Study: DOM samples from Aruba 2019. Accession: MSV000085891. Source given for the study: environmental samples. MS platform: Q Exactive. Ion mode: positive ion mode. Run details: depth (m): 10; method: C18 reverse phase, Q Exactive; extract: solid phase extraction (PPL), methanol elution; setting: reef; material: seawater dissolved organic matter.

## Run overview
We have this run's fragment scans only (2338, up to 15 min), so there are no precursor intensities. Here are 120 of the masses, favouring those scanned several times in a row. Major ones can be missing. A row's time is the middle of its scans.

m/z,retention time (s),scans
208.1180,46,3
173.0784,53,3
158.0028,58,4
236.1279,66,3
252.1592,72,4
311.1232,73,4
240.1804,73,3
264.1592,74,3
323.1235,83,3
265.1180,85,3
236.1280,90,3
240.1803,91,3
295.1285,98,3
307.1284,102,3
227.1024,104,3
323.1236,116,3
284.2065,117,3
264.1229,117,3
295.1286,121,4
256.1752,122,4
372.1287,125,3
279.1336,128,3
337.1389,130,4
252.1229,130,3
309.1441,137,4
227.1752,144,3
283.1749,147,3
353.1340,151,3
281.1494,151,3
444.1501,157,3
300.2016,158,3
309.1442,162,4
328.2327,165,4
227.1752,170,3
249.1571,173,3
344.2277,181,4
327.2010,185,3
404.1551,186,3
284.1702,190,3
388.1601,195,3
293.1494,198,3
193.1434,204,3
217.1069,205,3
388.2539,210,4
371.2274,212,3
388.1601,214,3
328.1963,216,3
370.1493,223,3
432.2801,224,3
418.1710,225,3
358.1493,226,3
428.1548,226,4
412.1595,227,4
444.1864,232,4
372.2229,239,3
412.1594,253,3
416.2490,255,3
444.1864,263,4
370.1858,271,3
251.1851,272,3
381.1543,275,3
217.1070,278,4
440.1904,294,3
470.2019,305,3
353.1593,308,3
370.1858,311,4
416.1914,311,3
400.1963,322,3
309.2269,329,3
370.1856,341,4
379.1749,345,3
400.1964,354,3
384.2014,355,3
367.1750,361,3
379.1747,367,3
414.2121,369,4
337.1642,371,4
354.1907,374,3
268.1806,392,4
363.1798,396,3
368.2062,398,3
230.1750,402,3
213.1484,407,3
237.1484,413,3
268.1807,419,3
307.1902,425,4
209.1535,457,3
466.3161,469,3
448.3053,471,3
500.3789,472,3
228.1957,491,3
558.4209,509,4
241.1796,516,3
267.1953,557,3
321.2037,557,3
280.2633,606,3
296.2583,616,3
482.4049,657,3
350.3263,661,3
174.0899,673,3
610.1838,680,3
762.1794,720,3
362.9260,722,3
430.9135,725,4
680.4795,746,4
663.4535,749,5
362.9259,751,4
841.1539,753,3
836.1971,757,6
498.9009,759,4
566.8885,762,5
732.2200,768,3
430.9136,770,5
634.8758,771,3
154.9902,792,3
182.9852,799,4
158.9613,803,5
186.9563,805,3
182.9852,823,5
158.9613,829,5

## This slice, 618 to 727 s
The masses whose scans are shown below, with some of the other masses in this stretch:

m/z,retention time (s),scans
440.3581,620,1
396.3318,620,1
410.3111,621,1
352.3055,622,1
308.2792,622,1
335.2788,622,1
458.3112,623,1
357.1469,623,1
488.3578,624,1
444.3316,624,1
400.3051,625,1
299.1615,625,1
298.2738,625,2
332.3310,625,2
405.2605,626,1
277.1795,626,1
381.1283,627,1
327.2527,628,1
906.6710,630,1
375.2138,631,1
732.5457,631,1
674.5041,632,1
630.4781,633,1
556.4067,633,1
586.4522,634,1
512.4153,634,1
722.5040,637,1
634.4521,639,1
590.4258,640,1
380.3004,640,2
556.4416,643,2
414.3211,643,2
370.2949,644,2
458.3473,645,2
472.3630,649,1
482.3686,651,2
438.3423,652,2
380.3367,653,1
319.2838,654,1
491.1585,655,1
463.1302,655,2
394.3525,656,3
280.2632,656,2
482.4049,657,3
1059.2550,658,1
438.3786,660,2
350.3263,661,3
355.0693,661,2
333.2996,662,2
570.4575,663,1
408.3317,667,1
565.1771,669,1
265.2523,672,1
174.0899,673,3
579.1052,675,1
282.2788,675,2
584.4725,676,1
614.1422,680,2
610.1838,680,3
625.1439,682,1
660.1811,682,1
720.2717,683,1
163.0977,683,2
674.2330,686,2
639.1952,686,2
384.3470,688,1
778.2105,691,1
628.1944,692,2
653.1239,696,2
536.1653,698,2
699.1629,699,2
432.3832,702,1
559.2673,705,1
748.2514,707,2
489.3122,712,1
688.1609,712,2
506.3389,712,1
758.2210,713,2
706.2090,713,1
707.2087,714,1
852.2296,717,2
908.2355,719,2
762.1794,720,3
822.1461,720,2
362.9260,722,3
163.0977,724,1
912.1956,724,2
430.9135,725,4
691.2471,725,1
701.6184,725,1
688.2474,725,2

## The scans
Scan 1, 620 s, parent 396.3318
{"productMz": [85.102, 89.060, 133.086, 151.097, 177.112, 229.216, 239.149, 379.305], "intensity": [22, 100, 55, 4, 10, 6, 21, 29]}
Mass differences fit NH3 to 379.305. Fragment formulas: 133.086 C6H13O3+, 89.060 C4H9O2+. Tentatively 2-[2-[2-[2-(2-decoxyethoxy)ethoxy]ethoxy]ethoxy]ethanol, CCCCCCCCCCOCCOCCOCCOCCOCCO or a related isomer (C20H42O6, [M+NH4]+). Likely class: Organooxygen compounds.

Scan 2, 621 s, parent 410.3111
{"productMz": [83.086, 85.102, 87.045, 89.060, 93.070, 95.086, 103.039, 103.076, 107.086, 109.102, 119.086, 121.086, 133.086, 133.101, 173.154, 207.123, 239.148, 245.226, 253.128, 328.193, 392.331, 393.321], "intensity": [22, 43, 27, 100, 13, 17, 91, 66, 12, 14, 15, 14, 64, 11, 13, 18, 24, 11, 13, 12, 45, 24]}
Tentatively 2-[2-[2-[2-(2-decoxyethoxy)ethoxy]ethoxy]ethoxy]acetic acid, CCCCCCCCCCOCCOCCOCCOCCOCC(=O)O or a related isomer (C20H40O7, [M+NH4]+). Likely class: Carboxylic acids and derivatives. This scan alone may not settle the call.

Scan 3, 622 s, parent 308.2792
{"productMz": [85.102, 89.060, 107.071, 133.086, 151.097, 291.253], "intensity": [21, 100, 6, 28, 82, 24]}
Mass differences fit NH3 to 291.253. Peaks explained: 291.253 C16H35O4+, 151.097 C6H15O4+, 85.102 C6H13+. Tentatively 2-[2-(2-decoxyethoxy)ethoxy]ethanol, CCCCCCCCCCOCCOCCOCCO or a related isomer (C16H34O4, [M+NH4]+). Likely class: Organooxygen compounds.

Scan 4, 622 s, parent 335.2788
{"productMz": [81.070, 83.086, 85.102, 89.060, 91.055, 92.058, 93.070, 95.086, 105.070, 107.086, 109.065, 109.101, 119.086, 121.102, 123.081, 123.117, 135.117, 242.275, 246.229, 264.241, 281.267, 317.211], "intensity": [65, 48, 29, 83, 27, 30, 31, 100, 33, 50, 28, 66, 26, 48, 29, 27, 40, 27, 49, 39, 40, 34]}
C18H39O5+; most likely C18H38O5 as [M+H]+. No structure assigned. Likely class: Organooxygen compounds. This scan alone may not settle the call.
Ranked candidates for C18H38O5 [M+H]+: 2-[2-[2-(2-decoxyethoxy)ethoxy]ethoxy]ethanol, CCCCCCCCCCOCCOCCOCCOCCO (23%); other (77%)

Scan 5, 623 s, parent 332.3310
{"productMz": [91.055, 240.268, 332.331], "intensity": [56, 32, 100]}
[M]+ of C23H42N: Benzyl-dimethyl-tetradecylammonium, CCCCCCCCCCCCCC[N+](C)(C)Cc1ccccc1, or an isomer much like it. Likely class: Benzene and substituted derivatives.

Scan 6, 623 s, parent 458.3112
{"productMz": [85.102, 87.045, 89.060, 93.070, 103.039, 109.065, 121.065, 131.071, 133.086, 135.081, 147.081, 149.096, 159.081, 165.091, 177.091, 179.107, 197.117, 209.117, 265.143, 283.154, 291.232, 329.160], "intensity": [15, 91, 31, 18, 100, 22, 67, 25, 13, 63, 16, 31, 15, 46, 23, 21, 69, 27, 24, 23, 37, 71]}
Fragments: 329.160 C16H25O7+, 103.039 C4H7O3+, 87.045 C4H7O2+. C24H44NO7+; most likely C24H40O7 as [M+NH4]+. No structure assigned.
Ranked candidates for C24H40O7 [M+NH4]+: CC(C)(C)CC(C)(C)c1ccc(OCCOCCOCCOCCOCC(=O)O)cc1 (in silico) (12%); CCCCCC(C)(C)c1ccc(OCCOCCOCCOCCOCC(=O)O)cc1 (10%); other (78%)

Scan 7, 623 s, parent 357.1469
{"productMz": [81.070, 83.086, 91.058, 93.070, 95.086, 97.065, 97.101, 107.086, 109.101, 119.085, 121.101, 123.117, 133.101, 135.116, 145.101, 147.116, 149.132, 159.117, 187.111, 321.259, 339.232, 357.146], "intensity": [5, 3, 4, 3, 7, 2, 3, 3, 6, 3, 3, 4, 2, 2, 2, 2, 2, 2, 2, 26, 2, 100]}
Low-mass fragments fit 123.117 C9H15+, 121.101 C9H13+, 109.101 C8H13+, 95.086 C7H11+, 81.070 C6H9+. Formula: undetermined. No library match.

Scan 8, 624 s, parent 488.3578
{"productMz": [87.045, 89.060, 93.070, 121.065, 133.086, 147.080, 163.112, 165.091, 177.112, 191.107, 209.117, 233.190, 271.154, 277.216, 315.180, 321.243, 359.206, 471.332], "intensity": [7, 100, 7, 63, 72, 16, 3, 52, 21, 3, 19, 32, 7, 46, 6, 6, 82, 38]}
Mass differences fit NH3 to 471.332. Fragment formulas: 359.206 C18H31O7+, 121.065 C8H9O+. Likely CC(C)(C)CC(C)(C)c1ccc(OCCOCCOCCOCCOCCOCCO)cc1 (C26H46O7, [M+NH4]+). Likely class: Benzene and substituted derivatives.
Ranked candidates for C26H46O7 [M+NH4]+: CC(C)(C)CC(C)(C)c1ccc(OCCOCCOCCOCCOCCOCCO)cc1 (78%); other (22%)

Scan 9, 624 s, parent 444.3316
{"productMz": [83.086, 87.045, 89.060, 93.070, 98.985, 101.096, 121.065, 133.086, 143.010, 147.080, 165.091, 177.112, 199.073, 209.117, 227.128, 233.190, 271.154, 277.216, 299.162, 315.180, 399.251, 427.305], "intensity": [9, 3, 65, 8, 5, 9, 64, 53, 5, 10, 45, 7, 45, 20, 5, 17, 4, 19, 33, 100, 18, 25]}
Mass differences fit NH3 to 427.305. Fragment formulas: 315.180 C16H27O6+, 121.065 C8H9O+. Tentatively CC(C)(C)CC(C)(C)c1ccc(OCCOCCOCCOCCOCCO)cc1 or a related isomer (C24H42O6, [M+NH4]+). Likely class: Benzene and substituted derivatives.
Ranked candidates for C24H42O6 [M+NH4]+: CC(C)(C)CC(C)(C)c1ccc(OCCOCCOCCOCCOCCO)cc1 (35%); other (65%)

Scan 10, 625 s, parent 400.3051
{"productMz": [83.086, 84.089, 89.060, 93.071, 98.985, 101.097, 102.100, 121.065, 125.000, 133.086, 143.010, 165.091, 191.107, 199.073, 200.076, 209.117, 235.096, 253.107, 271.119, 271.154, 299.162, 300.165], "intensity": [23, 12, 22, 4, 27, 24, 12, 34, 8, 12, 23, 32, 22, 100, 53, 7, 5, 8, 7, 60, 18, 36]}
Assigned ions: 271.154 C14H23O5+, 165.091 C10H13O2+, 121.065 C8H9O+. C22H42NO5+; most likely C22H38O5 as [M+NH4]+. No structure assigned. Much of the strong signal is not assigned to this ion.

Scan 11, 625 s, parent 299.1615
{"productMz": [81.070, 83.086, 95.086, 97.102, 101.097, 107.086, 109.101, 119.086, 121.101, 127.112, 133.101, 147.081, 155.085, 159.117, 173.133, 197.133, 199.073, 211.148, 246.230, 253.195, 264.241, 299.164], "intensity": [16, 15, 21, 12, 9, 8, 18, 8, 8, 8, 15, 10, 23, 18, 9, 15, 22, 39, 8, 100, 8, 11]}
Peaks explained: 211.148 C16H19+, 155.085 C12H11+, 95.086 C7H11+. Tentative composition C19H23O3+.

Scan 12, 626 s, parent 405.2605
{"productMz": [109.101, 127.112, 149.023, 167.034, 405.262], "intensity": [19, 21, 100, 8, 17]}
Appears at about the same time as scan 10, and together they fit one molecule, C22H38O5, as [M+NH4]+ there and [M+Na]+ here. Tentatively Triton X-45(n=4), CC(C)(C)CC(C)(C)c1ccc(OCCOCCOCCOCCO)cc1 or a related isomer (C22H38O5, [M+Na]+). Likely class: Benzene and substituted derivatives. Another ion of the same compound would help confirm this.

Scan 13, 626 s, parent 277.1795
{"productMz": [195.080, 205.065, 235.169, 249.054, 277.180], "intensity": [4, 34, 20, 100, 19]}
Mass differences fit C2H2O to 235.169. The ion is C17H25O3+. This scan alone may not settle the call. Much of the strong signal is not assigned to this ion.

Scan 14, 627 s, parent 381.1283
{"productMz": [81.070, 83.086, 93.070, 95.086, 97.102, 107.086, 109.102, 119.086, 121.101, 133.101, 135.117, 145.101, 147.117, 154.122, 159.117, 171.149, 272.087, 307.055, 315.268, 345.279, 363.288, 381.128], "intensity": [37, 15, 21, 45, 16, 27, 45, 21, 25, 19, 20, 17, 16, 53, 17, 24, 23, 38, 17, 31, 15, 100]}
Low-mass fragments fit 154.122 C9H16NO+, 109.102 C8H13+, 107.086 C8H11+, 95.086 C7H11+, 81.070 C6H9+. Formula: undetermined. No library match.

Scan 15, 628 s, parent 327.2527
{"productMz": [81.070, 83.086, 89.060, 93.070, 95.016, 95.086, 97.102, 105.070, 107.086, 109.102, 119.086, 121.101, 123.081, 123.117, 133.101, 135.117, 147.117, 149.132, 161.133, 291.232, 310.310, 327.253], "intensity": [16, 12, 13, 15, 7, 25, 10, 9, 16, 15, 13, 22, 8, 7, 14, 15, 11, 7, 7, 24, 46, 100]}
Mass differences fit 2 H2O to 291.232. Peaks explained: 291.232 C19H31O2+, 95.086 C7H11+. The ion is C19H35O4+.

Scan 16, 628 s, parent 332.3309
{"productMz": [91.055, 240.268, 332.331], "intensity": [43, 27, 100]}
Assigned product ions: 240.268 C16H34N+, 91.055 C7H7+. [M]+ of C23H42N: Benzyl-dimethyl-tetradecylammonium, CCCCCCCCCCCCCC[N+](C)(C)Cc1ccccc1, or an isomer much like it. Likely class: Benzene and substituted derivatives.

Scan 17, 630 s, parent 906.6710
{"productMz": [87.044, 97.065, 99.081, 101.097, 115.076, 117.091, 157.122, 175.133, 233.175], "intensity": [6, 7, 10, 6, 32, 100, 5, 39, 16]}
Likely CC(O)COC(C)COC(C)COC(C)COC(C)COC(C)COC(C)COC(C)COC(C)COC(C)COC(C)COC(C)COC(C)COC(C)COC(C)CO (C45H92O16, [M+NH4]+). Likely class: Organooxygen compounds.
Ranked candidates for C45H92O16 [M+NH4]+: CC(O)COC(C)COC(C)COC(C)COC(C)COC(C)COC(C)COC(C)COC(C)COC(C)COC(C)COC(C)COC(C)COC(C)COC(C)CO (77%); other (23%)

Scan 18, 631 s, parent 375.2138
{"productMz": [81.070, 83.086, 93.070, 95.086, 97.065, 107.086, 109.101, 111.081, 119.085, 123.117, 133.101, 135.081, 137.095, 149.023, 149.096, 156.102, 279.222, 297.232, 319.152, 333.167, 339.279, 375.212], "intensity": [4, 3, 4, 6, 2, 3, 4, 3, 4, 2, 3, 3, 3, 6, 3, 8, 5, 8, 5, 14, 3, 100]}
Mass differences fit C3H6 to 333.167, C4H8 to 319.152. Low-mass fragments fit 156.102 C8H14NO2+, 149.023 C8H5O3+, 95.086 C7H11+, 93.070 C7H9+, 81.070 C6H9+. Formula: undetermined. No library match.

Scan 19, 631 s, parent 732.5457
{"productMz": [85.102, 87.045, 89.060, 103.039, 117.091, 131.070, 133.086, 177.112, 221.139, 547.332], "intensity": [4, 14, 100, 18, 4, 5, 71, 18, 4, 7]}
Assigned product ions: 133.086 C6H13O3+, 103.039 C4H7O3+, 89.060 C4H9O2+. Tentatively CCCCCCCCCCCCOCCOCCOCCOCCOCCOCCOCCOCCOCCOCCOCCOCCO or a related isomer (C36H74O13, [M+NH4]+). Likely class: Organooxygen compounds.

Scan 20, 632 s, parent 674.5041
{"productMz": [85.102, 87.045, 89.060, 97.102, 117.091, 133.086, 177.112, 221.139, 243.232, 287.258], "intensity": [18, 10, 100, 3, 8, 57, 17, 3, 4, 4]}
Tentatively CCCCCCCCCCCOCCOCCOCCOCCOCCOCCOCCOCCOCCOCCOCCO or a related isomer (C33H68O12, [M+NH4]+). Likely class: Organooxygen compounds.

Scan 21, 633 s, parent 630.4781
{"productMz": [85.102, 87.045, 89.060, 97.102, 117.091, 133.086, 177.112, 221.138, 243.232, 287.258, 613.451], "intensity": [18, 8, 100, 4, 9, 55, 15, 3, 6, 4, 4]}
Assigned ions: 133.086 C6H13O3+, 89.060 C4H9O2+, 85.102 C6H13+. Tentatively CCCCCCCCCCCOCCOCCOCCOCCOCCOCCOCCOCCOCCOCCO or a related isomer (C31H64O11, [M+NH4]+). Likely class: Organooxygen compounds.

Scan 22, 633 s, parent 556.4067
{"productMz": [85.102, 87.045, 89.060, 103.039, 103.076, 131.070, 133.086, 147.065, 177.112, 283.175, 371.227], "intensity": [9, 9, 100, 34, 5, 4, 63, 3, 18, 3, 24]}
Fragments: 133.086 C6H13O3+, 89.060 C4H9O2+. C27H58NO10+; most likely C27H54O10 as [M+NH4]+. No structure assigned. Likely class: Carboxylic acids and derivatives.
Ranked candidates for C27H54O10 [M+NH4]+: CCCCCCCCCCCOCCOCCOCCOCCOCCOCCOCCOCC(=O)O (45%); other (55%)

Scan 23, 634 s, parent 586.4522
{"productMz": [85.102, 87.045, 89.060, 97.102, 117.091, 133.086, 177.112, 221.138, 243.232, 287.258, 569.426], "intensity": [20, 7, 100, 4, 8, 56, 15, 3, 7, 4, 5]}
Assigned product ions: 133.086 C6H13O3+, 89.060 C4H9O2+, 85.102 C6H13+. Likely CCCCCCCCCCCOCCOCCOCCOCCOCCOCCOCCOCCOCCO or a close isomer (C29H60O10, [M+NH4]+). Likely class: Organooxygen compounds.

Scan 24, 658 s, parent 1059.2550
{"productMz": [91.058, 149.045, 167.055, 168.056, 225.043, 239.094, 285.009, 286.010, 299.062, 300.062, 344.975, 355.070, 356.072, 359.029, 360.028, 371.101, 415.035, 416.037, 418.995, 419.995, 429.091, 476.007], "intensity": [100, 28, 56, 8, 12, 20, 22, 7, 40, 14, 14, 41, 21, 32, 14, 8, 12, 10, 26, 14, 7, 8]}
Likely siloxane background ion.

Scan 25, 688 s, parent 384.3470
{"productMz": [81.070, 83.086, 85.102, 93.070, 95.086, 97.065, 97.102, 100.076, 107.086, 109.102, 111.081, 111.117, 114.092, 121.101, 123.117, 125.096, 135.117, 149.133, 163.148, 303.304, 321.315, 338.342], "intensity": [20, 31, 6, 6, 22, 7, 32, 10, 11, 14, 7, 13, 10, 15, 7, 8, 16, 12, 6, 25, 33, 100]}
Assigned ions: 338.342 C22H44NO+, 321.315 C22H41O+. C23H46NO3+; most likely C23H45NO3 as [M+H]+. No structure assigned.
Ranked candidates for C23H45NO3 [M+H]+: 23-amino-23-oxotricosanoic acid, NC(=O)CCCCCCCCCCCCCCCCCCCCCC(=O)O (14%); other (86%)

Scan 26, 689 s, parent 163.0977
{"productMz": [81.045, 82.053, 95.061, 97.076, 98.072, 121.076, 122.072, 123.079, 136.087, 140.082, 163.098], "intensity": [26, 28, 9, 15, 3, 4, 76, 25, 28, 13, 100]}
Fragments: 136.087 C7H10N3+, 122.072 C6H8N3+, 97.076 C5H9N2+, 81.045 C4H5N2+. The ion is C8H11N4+.

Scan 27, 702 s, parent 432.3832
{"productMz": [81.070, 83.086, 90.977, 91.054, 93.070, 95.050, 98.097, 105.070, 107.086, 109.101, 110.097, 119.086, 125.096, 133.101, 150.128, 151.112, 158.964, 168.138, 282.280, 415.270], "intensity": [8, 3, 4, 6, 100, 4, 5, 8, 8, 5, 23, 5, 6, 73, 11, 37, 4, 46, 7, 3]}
Fragment formulas: 168.138 C10H18NO+, 151.112 C10H15O+, 133.101 C10H13+, 93.070 C7H9+. C28H50NO2+; most likely C28H49NO2 as [M+H]+. No structure assigned.

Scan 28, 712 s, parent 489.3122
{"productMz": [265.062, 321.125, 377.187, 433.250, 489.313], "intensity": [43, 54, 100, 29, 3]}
Fragments: 377.187 C21H30O4P+, 321.125 C17H22O4P+. The ion is C29H46O4P+. Likely class: Organic phosphoric acids and derivatives.

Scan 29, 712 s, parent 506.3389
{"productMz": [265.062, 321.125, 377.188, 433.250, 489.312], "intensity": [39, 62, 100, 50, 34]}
Mass differences fit NH3 to 489.312. Assigned ions: 489.312 C29H46O4P+, 433.250 C25H38O4P+, 377.188 C21H30O4P+, 321.125 C17H22O4P+, 265.062 C13H14O4P+. Tentatively bis(2,4-ditert-butylphenyl) methyl phosphate, COP(=O)(Oc1ccc(C(C)(C)C)cc1C(C)(C)C)Oc1ccc(C(C)(C)C)cc1C(C)(C)C (C29H45O4P, [M+NH4]+).
Ranked candidates for C29H45O4P [M+NH4]+: bis(2,4-ditert-butylphenyl) methyl phosphate, COP(=O)(Oc1ccc(C(C)(C)C)cc1C(C)(C)C)Oc1ccc(C(C)(C)C)cc1C(C)(C)C (64%); other (36%)

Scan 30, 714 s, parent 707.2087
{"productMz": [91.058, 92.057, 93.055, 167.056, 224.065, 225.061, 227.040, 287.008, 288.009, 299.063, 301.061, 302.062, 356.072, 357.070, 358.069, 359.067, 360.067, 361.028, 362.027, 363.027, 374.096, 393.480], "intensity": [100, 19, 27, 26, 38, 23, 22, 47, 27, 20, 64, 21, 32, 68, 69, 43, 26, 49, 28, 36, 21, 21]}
Low-mass fragments fit 167.056 C6H7N4O2+, 93.055 C3H9O3+. Ranked ion formulas (unconfirmed): C36H39N2O9S2+ 0.18. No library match.

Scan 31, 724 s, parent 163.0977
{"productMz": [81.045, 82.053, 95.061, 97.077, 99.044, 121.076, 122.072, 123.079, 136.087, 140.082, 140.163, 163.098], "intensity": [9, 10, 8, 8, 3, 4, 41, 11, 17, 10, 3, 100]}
Assigned product ions: 136.087 C7H10N3+, 122.072 C6H8N3+, 81.045 C4H5N2+. The ion is C8H11N4+.

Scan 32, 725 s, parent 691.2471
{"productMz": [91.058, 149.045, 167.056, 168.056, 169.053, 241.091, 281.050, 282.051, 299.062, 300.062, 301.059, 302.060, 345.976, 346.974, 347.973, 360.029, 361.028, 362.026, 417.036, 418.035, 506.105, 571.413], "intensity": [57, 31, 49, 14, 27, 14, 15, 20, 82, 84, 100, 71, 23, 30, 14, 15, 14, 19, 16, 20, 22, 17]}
Low-mass fragments fit 149.045 C5H9O5+. Formula: undetermined. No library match.

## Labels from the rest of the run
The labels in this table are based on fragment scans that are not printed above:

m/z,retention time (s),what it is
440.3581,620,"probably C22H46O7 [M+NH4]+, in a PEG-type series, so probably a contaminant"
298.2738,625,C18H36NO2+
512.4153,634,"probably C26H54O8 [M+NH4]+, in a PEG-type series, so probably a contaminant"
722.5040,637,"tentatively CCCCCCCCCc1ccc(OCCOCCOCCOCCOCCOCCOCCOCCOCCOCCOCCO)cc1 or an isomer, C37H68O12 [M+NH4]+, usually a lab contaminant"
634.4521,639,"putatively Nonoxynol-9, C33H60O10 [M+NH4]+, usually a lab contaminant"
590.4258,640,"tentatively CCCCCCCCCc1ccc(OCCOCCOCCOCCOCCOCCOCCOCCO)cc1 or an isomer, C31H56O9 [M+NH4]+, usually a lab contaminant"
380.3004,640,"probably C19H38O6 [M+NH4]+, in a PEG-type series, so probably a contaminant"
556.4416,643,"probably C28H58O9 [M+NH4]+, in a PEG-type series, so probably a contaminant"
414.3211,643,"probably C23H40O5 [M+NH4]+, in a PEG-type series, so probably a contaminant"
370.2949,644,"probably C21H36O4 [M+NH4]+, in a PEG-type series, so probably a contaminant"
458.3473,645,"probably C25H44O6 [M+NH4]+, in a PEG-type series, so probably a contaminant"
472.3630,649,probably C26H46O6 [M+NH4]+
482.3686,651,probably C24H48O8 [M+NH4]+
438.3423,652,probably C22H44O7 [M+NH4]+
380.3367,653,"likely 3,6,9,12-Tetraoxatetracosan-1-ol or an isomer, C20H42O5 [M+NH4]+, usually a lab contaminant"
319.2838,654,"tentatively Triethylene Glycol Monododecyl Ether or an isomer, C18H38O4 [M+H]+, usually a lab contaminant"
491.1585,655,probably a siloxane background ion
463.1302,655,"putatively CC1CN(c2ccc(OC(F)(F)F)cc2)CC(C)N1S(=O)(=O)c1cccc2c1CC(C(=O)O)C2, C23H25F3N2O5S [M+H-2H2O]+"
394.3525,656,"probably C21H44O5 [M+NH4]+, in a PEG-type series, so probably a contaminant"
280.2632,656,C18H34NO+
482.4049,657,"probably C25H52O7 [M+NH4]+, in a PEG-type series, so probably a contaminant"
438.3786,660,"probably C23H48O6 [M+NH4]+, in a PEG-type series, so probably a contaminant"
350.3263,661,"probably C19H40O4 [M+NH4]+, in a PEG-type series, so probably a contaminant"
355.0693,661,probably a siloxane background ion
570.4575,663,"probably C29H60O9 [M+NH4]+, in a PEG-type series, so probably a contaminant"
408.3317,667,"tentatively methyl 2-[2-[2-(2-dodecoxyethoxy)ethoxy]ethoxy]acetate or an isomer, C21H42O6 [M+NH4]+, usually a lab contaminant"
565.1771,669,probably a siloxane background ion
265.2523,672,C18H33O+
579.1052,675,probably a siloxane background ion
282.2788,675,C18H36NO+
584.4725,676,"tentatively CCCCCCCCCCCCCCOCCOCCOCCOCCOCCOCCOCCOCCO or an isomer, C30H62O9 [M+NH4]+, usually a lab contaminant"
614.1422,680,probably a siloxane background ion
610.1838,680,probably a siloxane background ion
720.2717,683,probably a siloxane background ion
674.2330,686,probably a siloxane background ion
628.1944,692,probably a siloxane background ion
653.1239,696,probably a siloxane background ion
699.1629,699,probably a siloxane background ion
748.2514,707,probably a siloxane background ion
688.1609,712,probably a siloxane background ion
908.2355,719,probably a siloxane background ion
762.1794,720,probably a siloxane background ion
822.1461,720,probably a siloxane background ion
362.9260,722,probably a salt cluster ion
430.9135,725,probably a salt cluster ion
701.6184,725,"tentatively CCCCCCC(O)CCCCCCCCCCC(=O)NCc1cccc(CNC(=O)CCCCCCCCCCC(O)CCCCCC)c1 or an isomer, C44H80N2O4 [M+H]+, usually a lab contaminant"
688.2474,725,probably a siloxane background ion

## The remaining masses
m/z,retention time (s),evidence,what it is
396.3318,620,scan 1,"tentatively 2-[2-[2-[2-(2-decoxyethoxy)ethoxy]ethoxy]ethoxy]ethanol or an isomer, C20H42O6 [M+NH4]+, usually a lab contaminant"
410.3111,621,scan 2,"tentatively 2-[2-[2-[2-(2-decoxyethoxy)ethoxy]ethoxy]ethoxy]acetic acid or an isomer, C20H40O7 [M+NH4]+, usually a lab contaminant"
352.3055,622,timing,probably [M+NH4]+ of the molecule that gives 335.2788 (C18H38O5)
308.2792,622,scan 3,"tentatively 2-[2-(2-decoxyethoxy)ethoxy]ethanol or an isomer, C16H34O4 [M+NH4]+, usually a lab contaminant"
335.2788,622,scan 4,probably C18H38O5 [M+H]+
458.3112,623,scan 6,probably C24H40O7 [M+NH4]+
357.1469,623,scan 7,unknown
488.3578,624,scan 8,"likely CC(C)(C)CC(C)(C)c1ccc(OCCOCCOCCOCCOCCOCCO)cc1, C26H46O7 [M+NH4]+, usually a lab contaminant"
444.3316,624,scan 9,"tentatively CC(C)(C)CC(C)(C)c1ccc(OCCOCCOCCOCCOCCO)cc1 or an isomer, C24H42O6 [M+NH4]+, usually a lab contaminant"
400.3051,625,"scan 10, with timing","probably [M+NH4]+ of the molecule that gives 405.2605 (tentatively Triton X-45(n=4) or an isomer), usually a lab contaminant"
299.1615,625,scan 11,tentatively C19H23O3+
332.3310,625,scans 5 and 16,"Benzyl-dimethyl-tetradecylammonium or an isomer, C23H42N [M]+, usually a lab contaminant"
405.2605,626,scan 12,"tentatively Triton X-45(n=4) or an isomer, C22H38O5 [M+Na]+, usually a lab contaminant"
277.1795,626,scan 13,probably C17H25O3+ (the spectrum may be mixed)
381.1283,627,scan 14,unknown
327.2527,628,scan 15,C19H35O4+
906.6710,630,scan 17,"likely CC(O)COC(C)COC(C)COC(C)COC(C)COC(C)COC(C)COC(C)COC(C)COC(C)COC(C)COC(C)COC(C)COC(C)COC(C)CO, C45H92O16 [M+NH4]+, usually a lab contaminant"
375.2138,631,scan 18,unknown
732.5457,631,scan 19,"tentatively CCCCCCCCCCCCOCCOCCOCCOCCOCCOCCOCCOCCOCCOCCOCCOCCO or an isomer, C36H74O13 [M+NH4]+, usually a lab contaminant"
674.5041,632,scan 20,"tentatively CCCCCCCCCCCOCCOCCOCCOCCOCCOCCOCCOCCOCCOCCOCCO or an isomer, C33H68O12 [M+NH4]+, usually a lab contaminant"
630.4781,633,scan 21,"tentatively CCCCCCCCCCCOCCOCCOCCOCCOCCOCCOCCOCCOCCOCCO or an isomer, C31H64O11 [M+NH4]+, usually a lab contaminant"
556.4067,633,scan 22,"probably C27H54O10 [M+NH4]+, in a PEG-type series, so probably a contaminant"
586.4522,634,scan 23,"likely CCCCCCCCCCCOCCOCCOCCOCCOCCOCCOCCOCCOCCO or an isomer, C29H60O10 [M+NH4]+, usually a lab contaminant"
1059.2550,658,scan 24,probably a siloxane background ion
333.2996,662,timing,"probably [M+H]+ of the molecule that gives 350.3263 (C19H40O4), in a PEG-type series, so probably a contaminant"
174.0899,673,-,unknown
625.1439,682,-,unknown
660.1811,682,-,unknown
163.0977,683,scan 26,C8H11N4+
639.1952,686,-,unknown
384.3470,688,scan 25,probably C23H45NO3 [M+H]+
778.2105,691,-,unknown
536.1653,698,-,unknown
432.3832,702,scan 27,probably C28H49NO2 [M+H]+
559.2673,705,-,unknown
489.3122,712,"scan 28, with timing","probably [M+H]+ of the molecule that gives 506.3389 (tentatively bis(2,4-ditert-butylphenyl) methyl phosphate), usually a lab contaminant"
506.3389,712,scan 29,"tentatively bis(2,4-ditert-butylphenyl) methyl phosphate, C29H45O4P [M+NH4]+, usually a lab contaminant"
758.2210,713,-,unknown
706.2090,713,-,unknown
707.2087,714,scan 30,unknown
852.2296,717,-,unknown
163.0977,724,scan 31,C8H11N4+
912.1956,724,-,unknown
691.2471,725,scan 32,unknown

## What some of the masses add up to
- At 622 s, 2 masses probably come from one molecule, C18H38O5: 335.2788 [M+H]+ and 352.3055 [M+NH4]+.
- At 626 s, 2 masses probably come from one molecule, tentatively Triton X-45(n=4) or an isomer (C22H38O5), usually a lab contaminant: 405.2605 [M+Na]+ and 400.3051 [M+NH4]+.
- At 661 s, 2 masses probably come from one molecule, C19H40O4, in a PEG-type series, so probably a contaminant: 350.3263 [M+NH4]+ and 333.2996 [M+H]+.
- At 712 s, 2 masses probably come from one molecule, tentatively bis(2,4-ditert-butylphenyl) methyl phosphate (C29H45O4P), usually a lab contaminant: 506.3389 [M+NH4]+ and 489.3122 [M+H]+.